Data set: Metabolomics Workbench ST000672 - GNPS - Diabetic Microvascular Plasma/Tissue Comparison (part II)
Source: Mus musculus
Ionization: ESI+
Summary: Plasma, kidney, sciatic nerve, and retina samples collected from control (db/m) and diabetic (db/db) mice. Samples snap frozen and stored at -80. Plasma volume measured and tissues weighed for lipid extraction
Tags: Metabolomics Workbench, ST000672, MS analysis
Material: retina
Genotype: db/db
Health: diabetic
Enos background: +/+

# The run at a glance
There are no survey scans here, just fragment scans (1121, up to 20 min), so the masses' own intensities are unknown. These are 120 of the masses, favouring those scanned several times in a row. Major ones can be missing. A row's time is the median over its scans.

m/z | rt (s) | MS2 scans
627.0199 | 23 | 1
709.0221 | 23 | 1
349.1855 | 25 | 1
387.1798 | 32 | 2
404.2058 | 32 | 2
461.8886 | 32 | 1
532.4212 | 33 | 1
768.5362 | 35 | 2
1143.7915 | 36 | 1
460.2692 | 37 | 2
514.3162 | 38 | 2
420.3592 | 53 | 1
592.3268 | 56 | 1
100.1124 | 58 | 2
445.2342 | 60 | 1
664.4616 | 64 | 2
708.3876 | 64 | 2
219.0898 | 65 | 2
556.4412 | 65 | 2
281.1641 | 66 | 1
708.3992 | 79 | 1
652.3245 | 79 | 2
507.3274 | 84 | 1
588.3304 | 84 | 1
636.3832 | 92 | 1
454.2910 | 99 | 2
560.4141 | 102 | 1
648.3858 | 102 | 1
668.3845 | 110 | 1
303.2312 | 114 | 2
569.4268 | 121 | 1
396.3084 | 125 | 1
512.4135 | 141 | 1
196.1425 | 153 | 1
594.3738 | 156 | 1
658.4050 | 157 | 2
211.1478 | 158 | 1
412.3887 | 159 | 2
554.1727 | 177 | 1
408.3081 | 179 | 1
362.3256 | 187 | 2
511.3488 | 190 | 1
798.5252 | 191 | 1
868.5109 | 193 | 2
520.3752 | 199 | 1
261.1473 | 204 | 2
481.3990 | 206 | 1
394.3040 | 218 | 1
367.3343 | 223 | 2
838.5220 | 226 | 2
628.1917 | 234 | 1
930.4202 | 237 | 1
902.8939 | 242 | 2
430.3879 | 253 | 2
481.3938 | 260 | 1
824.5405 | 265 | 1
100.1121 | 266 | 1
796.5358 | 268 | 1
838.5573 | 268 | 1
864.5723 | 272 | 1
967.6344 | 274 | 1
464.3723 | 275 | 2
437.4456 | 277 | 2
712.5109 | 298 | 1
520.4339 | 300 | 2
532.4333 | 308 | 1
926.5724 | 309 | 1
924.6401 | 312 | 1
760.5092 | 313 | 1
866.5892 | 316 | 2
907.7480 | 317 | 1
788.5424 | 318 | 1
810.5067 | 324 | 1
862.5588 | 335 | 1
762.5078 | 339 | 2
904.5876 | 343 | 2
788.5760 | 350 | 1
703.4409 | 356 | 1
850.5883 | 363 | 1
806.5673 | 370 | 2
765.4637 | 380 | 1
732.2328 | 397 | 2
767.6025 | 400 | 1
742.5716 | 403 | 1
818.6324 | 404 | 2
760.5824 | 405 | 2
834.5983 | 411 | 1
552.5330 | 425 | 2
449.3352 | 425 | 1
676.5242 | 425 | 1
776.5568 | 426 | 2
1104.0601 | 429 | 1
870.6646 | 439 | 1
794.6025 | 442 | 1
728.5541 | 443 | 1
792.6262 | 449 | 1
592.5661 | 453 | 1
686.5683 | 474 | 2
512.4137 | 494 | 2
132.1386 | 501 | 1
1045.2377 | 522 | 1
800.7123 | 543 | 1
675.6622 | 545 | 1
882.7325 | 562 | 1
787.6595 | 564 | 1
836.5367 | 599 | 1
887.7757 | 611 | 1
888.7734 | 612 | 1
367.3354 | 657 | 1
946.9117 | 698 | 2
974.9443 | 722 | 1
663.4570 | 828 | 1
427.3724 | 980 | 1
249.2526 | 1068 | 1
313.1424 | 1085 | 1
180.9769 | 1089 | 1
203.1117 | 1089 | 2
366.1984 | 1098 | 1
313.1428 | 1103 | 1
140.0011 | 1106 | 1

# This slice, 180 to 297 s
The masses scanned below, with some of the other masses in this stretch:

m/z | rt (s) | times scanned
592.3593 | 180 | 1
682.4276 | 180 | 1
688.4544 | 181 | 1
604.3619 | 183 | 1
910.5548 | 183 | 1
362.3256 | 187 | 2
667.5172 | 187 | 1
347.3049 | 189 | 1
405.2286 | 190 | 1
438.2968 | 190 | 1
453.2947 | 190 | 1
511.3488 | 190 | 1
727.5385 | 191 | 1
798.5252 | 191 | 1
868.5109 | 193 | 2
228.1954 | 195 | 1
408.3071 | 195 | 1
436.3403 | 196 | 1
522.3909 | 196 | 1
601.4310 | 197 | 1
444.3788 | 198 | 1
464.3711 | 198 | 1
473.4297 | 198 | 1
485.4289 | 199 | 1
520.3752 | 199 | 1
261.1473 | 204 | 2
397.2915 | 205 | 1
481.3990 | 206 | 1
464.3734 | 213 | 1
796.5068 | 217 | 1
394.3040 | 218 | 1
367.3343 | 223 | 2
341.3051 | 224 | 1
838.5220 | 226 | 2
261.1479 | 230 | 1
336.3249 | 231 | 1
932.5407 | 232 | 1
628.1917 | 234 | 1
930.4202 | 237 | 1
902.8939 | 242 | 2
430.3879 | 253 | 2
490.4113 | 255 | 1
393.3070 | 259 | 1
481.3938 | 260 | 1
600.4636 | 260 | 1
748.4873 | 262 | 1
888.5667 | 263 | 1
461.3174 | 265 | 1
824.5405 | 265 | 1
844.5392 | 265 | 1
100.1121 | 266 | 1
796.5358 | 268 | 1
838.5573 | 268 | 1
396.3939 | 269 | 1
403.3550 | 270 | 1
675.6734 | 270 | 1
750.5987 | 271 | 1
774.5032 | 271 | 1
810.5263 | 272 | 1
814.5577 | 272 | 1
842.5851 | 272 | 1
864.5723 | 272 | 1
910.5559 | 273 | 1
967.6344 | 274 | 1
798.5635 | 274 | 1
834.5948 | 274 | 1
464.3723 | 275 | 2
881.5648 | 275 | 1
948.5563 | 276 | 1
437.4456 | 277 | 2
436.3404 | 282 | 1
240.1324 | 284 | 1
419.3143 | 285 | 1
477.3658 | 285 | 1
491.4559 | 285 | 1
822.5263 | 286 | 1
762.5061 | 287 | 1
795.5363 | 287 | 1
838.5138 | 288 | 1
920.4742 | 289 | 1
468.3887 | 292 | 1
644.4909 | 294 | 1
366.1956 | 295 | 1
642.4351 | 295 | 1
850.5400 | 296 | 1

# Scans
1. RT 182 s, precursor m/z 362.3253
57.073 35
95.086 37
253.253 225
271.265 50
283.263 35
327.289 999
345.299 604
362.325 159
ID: Likely the lipid MG 17:0 (C20H40O4, [M+NH4]+). (p = 0.83).
Peaks:
  m/z 362.325 precursor
  m/z 345.299 C20H41O4+
  m/z 327.289 C20H39O3+
  m/z 271.265 C17H35O2+
  m/z 253.253 C17H33O+

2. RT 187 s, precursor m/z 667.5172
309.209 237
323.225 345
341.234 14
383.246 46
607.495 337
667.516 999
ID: Precursor loses C2H4O2 to 607.495. Formula candidates: C36H77O6P2+ 0.26. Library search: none.

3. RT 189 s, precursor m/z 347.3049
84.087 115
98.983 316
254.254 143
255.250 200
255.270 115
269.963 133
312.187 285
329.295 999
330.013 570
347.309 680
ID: Ion formula probably C20H44O2P+. A better scan would help confirm this.

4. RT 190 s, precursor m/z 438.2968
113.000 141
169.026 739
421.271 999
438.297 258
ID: Precursor loses NH3 to 421.271. Formula candidates: C21H45NO6P+ 0.80. Under C21H45NO6P+: peaks explained: 421.271 C21H42O6P+, 169.026 C4H10O5P+, 113.000 CH6O4P+. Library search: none.

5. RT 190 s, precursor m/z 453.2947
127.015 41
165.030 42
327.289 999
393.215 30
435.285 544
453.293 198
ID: C22H46O7P+; most likely C22H45O7P as [M+H]+. No structure assigned. (p = 0.84). Likely class: Glycerophospholipids.
Chance of each structure for C22H45O7P [M+H]+:
  CCCCCCCCCCCCCCCCC(=O)OCC(O)COP(=O)(OC)OC (in silico): 0.15
  other: 0.85
Peaks:
  m/z 453.293 precursor
  m/z 435.285 C22H44O6P+
  m/z 327.289 C20H39O3+
  m/z 127.015 C2H8O4P+

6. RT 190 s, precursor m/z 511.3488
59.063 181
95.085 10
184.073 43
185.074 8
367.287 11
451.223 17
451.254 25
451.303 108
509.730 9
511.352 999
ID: Ion formula probably C24H52N2O7P+. This ion alone may not settle the call.

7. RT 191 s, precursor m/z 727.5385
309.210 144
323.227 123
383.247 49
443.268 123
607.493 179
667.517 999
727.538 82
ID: Precursor loses C2H4O2 to 667.517. Formula candidates: C38H81O8P2+ 0.21; C40H76N2O7P+ 0.09. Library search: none.

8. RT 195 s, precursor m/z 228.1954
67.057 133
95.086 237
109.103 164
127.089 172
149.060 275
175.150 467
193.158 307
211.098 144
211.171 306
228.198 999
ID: Precursor loses H2O + NH3 to 193.158. Low-mass fragments fit 95.086 C7H11+. Formula: undetermined. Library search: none.

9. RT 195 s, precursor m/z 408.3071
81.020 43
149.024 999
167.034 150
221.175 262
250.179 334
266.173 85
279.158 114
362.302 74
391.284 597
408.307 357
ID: Composition C24H42NO4+; not identified further. (p = 0.99). Likely class: Benzene and substituted derivatives.
Peaks:
  m/z 408.307 precursor
  m/z 391.284 C24H39O4+
  m/z 279.158 C16H23O4+
  m/z 250.179 C15H24NO2+
  m/z 221.175 C11H25O4+
  m/z 167.034 C8H7O4+
  m/z 149.024 C8H5O3+

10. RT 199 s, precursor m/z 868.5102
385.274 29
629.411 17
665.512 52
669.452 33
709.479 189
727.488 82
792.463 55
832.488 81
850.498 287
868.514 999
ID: Precursor loses H2O to 850.498, 2 H2O to 832.488. Formula: undetermined. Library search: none.

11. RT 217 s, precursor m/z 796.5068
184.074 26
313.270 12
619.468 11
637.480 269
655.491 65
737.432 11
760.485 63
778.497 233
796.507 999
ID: Precursor loses H2O to 778.497, 2 H2O to 760.485, C2H8NO4P to 655.491. Formula: undetermined. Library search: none.

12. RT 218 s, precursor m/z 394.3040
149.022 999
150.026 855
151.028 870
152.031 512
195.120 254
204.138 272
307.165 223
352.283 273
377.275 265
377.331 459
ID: Formula: undetermined. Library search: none.

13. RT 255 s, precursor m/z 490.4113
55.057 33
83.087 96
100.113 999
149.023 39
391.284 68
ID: Low-mass fragments fit 100.113 C6H14N+. Formula candidates: C27H56NO6+ 0.32. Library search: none.

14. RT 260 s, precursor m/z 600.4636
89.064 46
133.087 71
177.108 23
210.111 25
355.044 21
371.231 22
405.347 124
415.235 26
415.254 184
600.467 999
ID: Composition C30H66NO10+; not identified further. (p = 0.97). Likely class: Organooxygen compounds.
Peaks:
  m/z 600.467 precursor
  m/z 415.254 C18H39O10+
  m/z 210.111 C11H16NO3+

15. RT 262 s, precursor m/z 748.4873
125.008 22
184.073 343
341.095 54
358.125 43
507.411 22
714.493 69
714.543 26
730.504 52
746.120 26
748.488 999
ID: [M+H]+ of PC 34:7, C42H70NO8P (rule-based lipid annotation).
Peaks:
  m/z 748.488 precursor
  m/z 184.073 C5H15NO4P+

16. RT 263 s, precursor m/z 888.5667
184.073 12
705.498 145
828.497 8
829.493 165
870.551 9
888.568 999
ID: Ion formula probably C48H84NNaO10P+. (p = 0.69). Likely class: Glycerophospholipids.
Peaks:
  m/z 888.568 precursor
  m/z 829.493 C45H75NaO10P+

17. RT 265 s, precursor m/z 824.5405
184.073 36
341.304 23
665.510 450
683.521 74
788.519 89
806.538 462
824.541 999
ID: Precursor loses 2 H2O to 788.519, C2H8NO4P to 683.521. Formula: undetermined. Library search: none.

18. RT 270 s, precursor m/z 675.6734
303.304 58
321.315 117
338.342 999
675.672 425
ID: Composition C44H87N2O2+; not identified further. (p = 0.98). Likely class: Fatty Acyls.
Peaks:
  m/z 675.672 precursor
  m/z 338.342 C22H44NO+
  m/z 321.315 C22H41O+
  m/z 303.304 C22H39+

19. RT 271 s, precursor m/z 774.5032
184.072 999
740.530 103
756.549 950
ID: PC 36:8, C44H72NO8P, [M+H]+; phosphatidylcholine by its class-specific fragments.
Peaks:
  m/z 184.072 C5H15NO4P+

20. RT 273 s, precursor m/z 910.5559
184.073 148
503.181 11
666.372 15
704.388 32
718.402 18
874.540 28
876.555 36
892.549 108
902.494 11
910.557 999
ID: Precursor loses H2O to 892.549, 2 H2O to 874.540. Formula: undetermined. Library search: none.

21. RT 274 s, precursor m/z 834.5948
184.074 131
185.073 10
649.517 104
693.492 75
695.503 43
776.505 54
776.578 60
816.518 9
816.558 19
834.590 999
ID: Level 3: PC 40:6 | C48H84NO8P | [M+H]+.
Peaks:
  m/z 695.503 C40H72O7P+
  m/z 184.074 C5H15NO4P+

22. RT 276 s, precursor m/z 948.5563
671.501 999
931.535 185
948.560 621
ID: PI 42:10, C51H79O13P, [M+NH4]+; phosphatidylinositol by its class-specific fragments. Sum composition; the individual chains are not resolved.
Peaks:
  m/z 948.560 precursor
  m/z 931.535 C51H80O13P+

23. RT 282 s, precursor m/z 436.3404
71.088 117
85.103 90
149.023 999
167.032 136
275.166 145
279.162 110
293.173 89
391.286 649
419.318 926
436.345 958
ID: Likely Diisononyl phthalate, CC(C)CCCCCCOC(=O)c1ccccc1C(=O)OCCCCCCC(C)C or a close isomer (C26H42O4, [M+NH4]+). (p = 0.77). Likely class: Benzene and substituted derivatives.
Peaks:
  m/z 436.345 precursor
  m/z 419.318 C26H43O4+
  m/z 391.286 C24H39O4+
  m/z 293.173 C17H25O4+
  m/z 149.023 C8H5O3+

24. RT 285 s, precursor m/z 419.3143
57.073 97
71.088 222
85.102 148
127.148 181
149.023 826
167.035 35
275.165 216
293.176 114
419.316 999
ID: Elutes with scan 23, and together they fit one molecule, C26H42O4, as [M+NH4]+ there and [M+H]+ here. The ion is then C26H43O4+.
Peaks:
  m/z 419.316 precursor
  m/z 293.176 C17H25O4+
  m/z 275.165 C17H23O3+
  m/z 167.035 C8H7O4+
  m/z 149.023 C8H5O3+
  m/z 127.148 C9H19+

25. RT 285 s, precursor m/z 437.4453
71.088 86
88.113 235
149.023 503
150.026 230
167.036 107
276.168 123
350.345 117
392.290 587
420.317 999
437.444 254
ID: Ion formula probably C28H57N2O+. A better scan would help confirm this. Some main peaks are unassigned, so the spectrum may be mixed.

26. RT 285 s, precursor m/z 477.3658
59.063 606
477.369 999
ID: Ion formula probably C28H49N2O4+. This ion alone may not settle the call.

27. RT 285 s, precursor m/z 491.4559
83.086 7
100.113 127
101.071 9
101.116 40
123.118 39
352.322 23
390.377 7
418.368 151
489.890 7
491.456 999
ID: Tentatively CCCCCCCCCCCCCCCCCCC1CC(=O)N(C2CC(C)(C)NC(C)(C)C2)C1=O or a related isomer (C31H58N2O2, [M+H]+). (p = 0.70).
Peaks:
  m/z 491.456 precursor
  m/z 418.368 C27H48NO2+
  m/z 352.322 C22H42NO2+
  m/z 123.118 C9H15+
  m/z 101.071 C4H9N2O+
  m/z 100.113 C6H14N+
  m/z 83.086 C6H11+

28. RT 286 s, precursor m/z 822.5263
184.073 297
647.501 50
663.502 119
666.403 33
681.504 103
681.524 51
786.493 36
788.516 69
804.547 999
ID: Ion formula probably C43H78NNaO10P+. This ion alone may not settle the call.

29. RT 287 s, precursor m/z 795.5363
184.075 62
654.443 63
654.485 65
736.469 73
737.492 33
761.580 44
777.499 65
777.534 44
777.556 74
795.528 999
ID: Precursor loses C3H9N to 736.469. Formula: undetermined. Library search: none.

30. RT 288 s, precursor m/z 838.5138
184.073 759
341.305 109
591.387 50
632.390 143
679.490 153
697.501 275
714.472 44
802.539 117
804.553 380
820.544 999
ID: Precursor loses HCl to 802.539, C2H8NO4P to 697.501. Formula: undetermined. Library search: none.

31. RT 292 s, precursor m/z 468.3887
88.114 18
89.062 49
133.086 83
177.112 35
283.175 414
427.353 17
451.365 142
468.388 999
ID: Tentatively Hexaethylene glycol monododecyl ether, CCCCCCCCCCCCOCCOCCOCCOCCOCCOCCO or a related isomer (C24H50O7, [M+NH4]+). (p = 0.51). Likely class: Organooxygen compounds.
Chance of each structure for C24H50O7 [M+NH4]+:
  Hexaethylene glycol monododecyl ether, CCCCCCCCCCCCOCCOCCOCCOCCOCCOCCO: 0.27
  CCCCCCCCCCC(C)OCCOCCOCCOCCOCCOCCO (in silico): 0.04
  CCCCCCCC(CCCC)OCCOCCOCCOCCOCCOCCO: 0.03
  other: 0.66
Peaks:
  m/z 468.388 precursor
  m/z 451.365 C24H51O7+
  m/z 283.175 C12H27O7+

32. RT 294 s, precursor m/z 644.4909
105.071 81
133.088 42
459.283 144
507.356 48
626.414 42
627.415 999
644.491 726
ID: Composition C32H70NO11+; not identified further. A better scan would help confirm this.

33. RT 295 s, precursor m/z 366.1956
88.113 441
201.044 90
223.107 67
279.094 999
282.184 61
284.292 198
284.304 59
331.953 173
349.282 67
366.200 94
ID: Low-mass fragments fit 88.113 C5H14N+. Formula candidates: C25H24N3+ 0.26. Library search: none.

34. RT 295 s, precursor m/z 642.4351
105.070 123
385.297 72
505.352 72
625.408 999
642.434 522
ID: Ion formula probably C38H60NO7+. (p = 0.51).
Chance of each structure for C38H56O7 [M+NH4]+:
  CCCCCCCCCCCCCCCC(=O)OCC(O)C1OC(c2ccc(C)cc2)OC2COC(c3ccc(C)cc3)OC21 (in silico): 0.10
  other: 0.90
Peaks:
  m/z 642.434 precursor
  m/z 625.408 C38H57O7+
  m/z 505.352 C30H49O6+
  m/z 385.297 C22H41O5+
  m/z 105.070 C8H9+

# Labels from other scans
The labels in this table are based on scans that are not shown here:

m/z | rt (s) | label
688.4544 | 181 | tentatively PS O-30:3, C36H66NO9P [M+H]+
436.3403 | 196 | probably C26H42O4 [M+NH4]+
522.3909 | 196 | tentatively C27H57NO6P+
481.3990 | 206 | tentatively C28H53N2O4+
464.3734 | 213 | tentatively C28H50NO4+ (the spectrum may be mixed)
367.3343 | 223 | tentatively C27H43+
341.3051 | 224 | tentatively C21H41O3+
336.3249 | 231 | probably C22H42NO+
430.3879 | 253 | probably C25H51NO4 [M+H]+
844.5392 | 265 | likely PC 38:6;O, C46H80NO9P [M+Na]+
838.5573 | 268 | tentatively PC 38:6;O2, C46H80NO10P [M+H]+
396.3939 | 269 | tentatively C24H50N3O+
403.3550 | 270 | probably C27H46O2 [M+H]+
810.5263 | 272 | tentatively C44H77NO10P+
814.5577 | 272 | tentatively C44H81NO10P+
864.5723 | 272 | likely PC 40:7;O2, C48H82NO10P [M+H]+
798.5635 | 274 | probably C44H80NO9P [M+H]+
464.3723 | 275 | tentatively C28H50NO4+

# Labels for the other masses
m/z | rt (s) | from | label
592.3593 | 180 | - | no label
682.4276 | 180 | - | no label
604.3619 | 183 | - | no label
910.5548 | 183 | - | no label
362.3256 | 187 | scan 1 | likely MG 17:0, C20H40O4 [M+NH4]+
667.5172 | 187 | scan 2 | no label
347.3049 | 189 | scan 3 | tentatively C20H44O2P+
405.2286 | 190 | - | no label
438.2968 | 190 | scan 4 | no label
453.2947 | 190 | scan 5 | probably C22H45O7P [M+H]+
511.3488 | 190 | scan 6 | tentatively C24H52N2O7P+
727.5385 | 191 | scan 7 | no label
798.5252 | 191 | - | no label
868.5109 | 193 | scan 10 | no label
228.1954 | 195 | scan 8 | no label
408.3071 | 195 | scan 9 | C24H42NO4+
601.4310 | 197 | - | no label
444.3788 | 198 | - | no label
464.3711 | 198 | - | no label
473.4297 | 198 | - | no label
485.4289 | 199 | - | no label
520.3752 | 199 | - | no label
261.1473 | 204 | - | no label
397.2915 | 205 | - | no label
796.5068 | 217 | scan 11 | no label
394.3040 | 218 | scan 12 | no label
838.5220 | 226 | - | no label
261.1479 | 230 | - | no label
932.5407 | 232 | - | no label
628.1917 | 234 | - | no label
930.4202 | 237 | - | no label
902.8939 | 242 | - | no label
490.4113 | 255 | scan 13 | no label
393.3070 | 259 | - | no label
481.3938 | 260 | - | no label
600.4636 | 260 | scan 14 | C30H66NO10+
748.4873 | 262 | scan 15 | PC 34:7, C42H70NO8P [M+H]+
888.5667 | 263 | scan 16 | tentatively C48H84NNaO10P+
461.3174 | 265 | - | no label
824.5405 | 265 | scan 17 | no label
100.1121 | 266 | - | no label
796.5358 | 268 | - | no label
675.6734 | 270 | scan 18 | C44H87N2O2+
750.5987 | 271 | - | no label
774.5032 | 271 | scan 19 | PC 36:8, C44H72NO8P [M+H]+
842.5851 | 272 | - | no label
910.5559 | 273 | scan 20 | no label
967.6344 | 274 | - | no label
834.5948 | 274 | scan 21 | PC 40:6, C48H84NO8P [M+H]+
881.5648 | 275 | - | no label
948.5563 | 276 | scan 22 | PI 42:10, C51H79O13P [M+NH4]+
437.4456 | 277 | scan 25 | tentatively C28H57N2O+ (the spectrum may be mixed)
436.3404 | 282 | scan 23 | likely Diisononyl phthalate or an isomer, C26H42O4 [M+NH4]+, usually a lab contaminant
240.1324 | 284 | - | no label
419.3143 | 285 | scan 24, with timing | probably [M+H]+ of the molecule that gives 436.3404 (likely Diisononyl phthalate or an isomer), usually a lab contaminant
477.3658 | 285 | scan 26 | tentatively C28H49N2O4+
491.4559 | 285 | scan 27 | tentatively CCCCCCCCCCCCCCCCCCC1CC(=O)N(C2CC(C)(C)NC(C)(C)C2)C1=O or an isomer, C31H58N2O2 [M+H]+, usually a lab contaminant
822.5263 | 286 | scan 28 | tentatively C43H78NNaO10P+
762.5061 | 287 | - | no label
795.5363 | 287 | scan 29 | no label
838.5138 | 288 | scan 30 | no label
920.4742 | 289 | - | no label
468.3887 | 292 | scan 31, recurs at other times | tentatively Hexaethylene glycol monododecyl ether or an isomer, C24H50O7 [M+NH4]+, usually a lab contaminant (perhaps background, or a peak's tail)
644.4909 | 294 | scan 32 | probably C32H70NO11+
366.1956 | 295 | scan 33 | no label
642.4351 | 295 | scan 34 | tentatively C38H60NO7+
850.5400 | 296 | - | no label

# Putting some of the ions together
- At 282 s, 2 masses probably come from one molecule, likely Diisononyl phthalate or an isomer (C26H42O4), usually a lab contaminant: 436.3404 [M+NH4]+ and 419.3143 [M+H]+.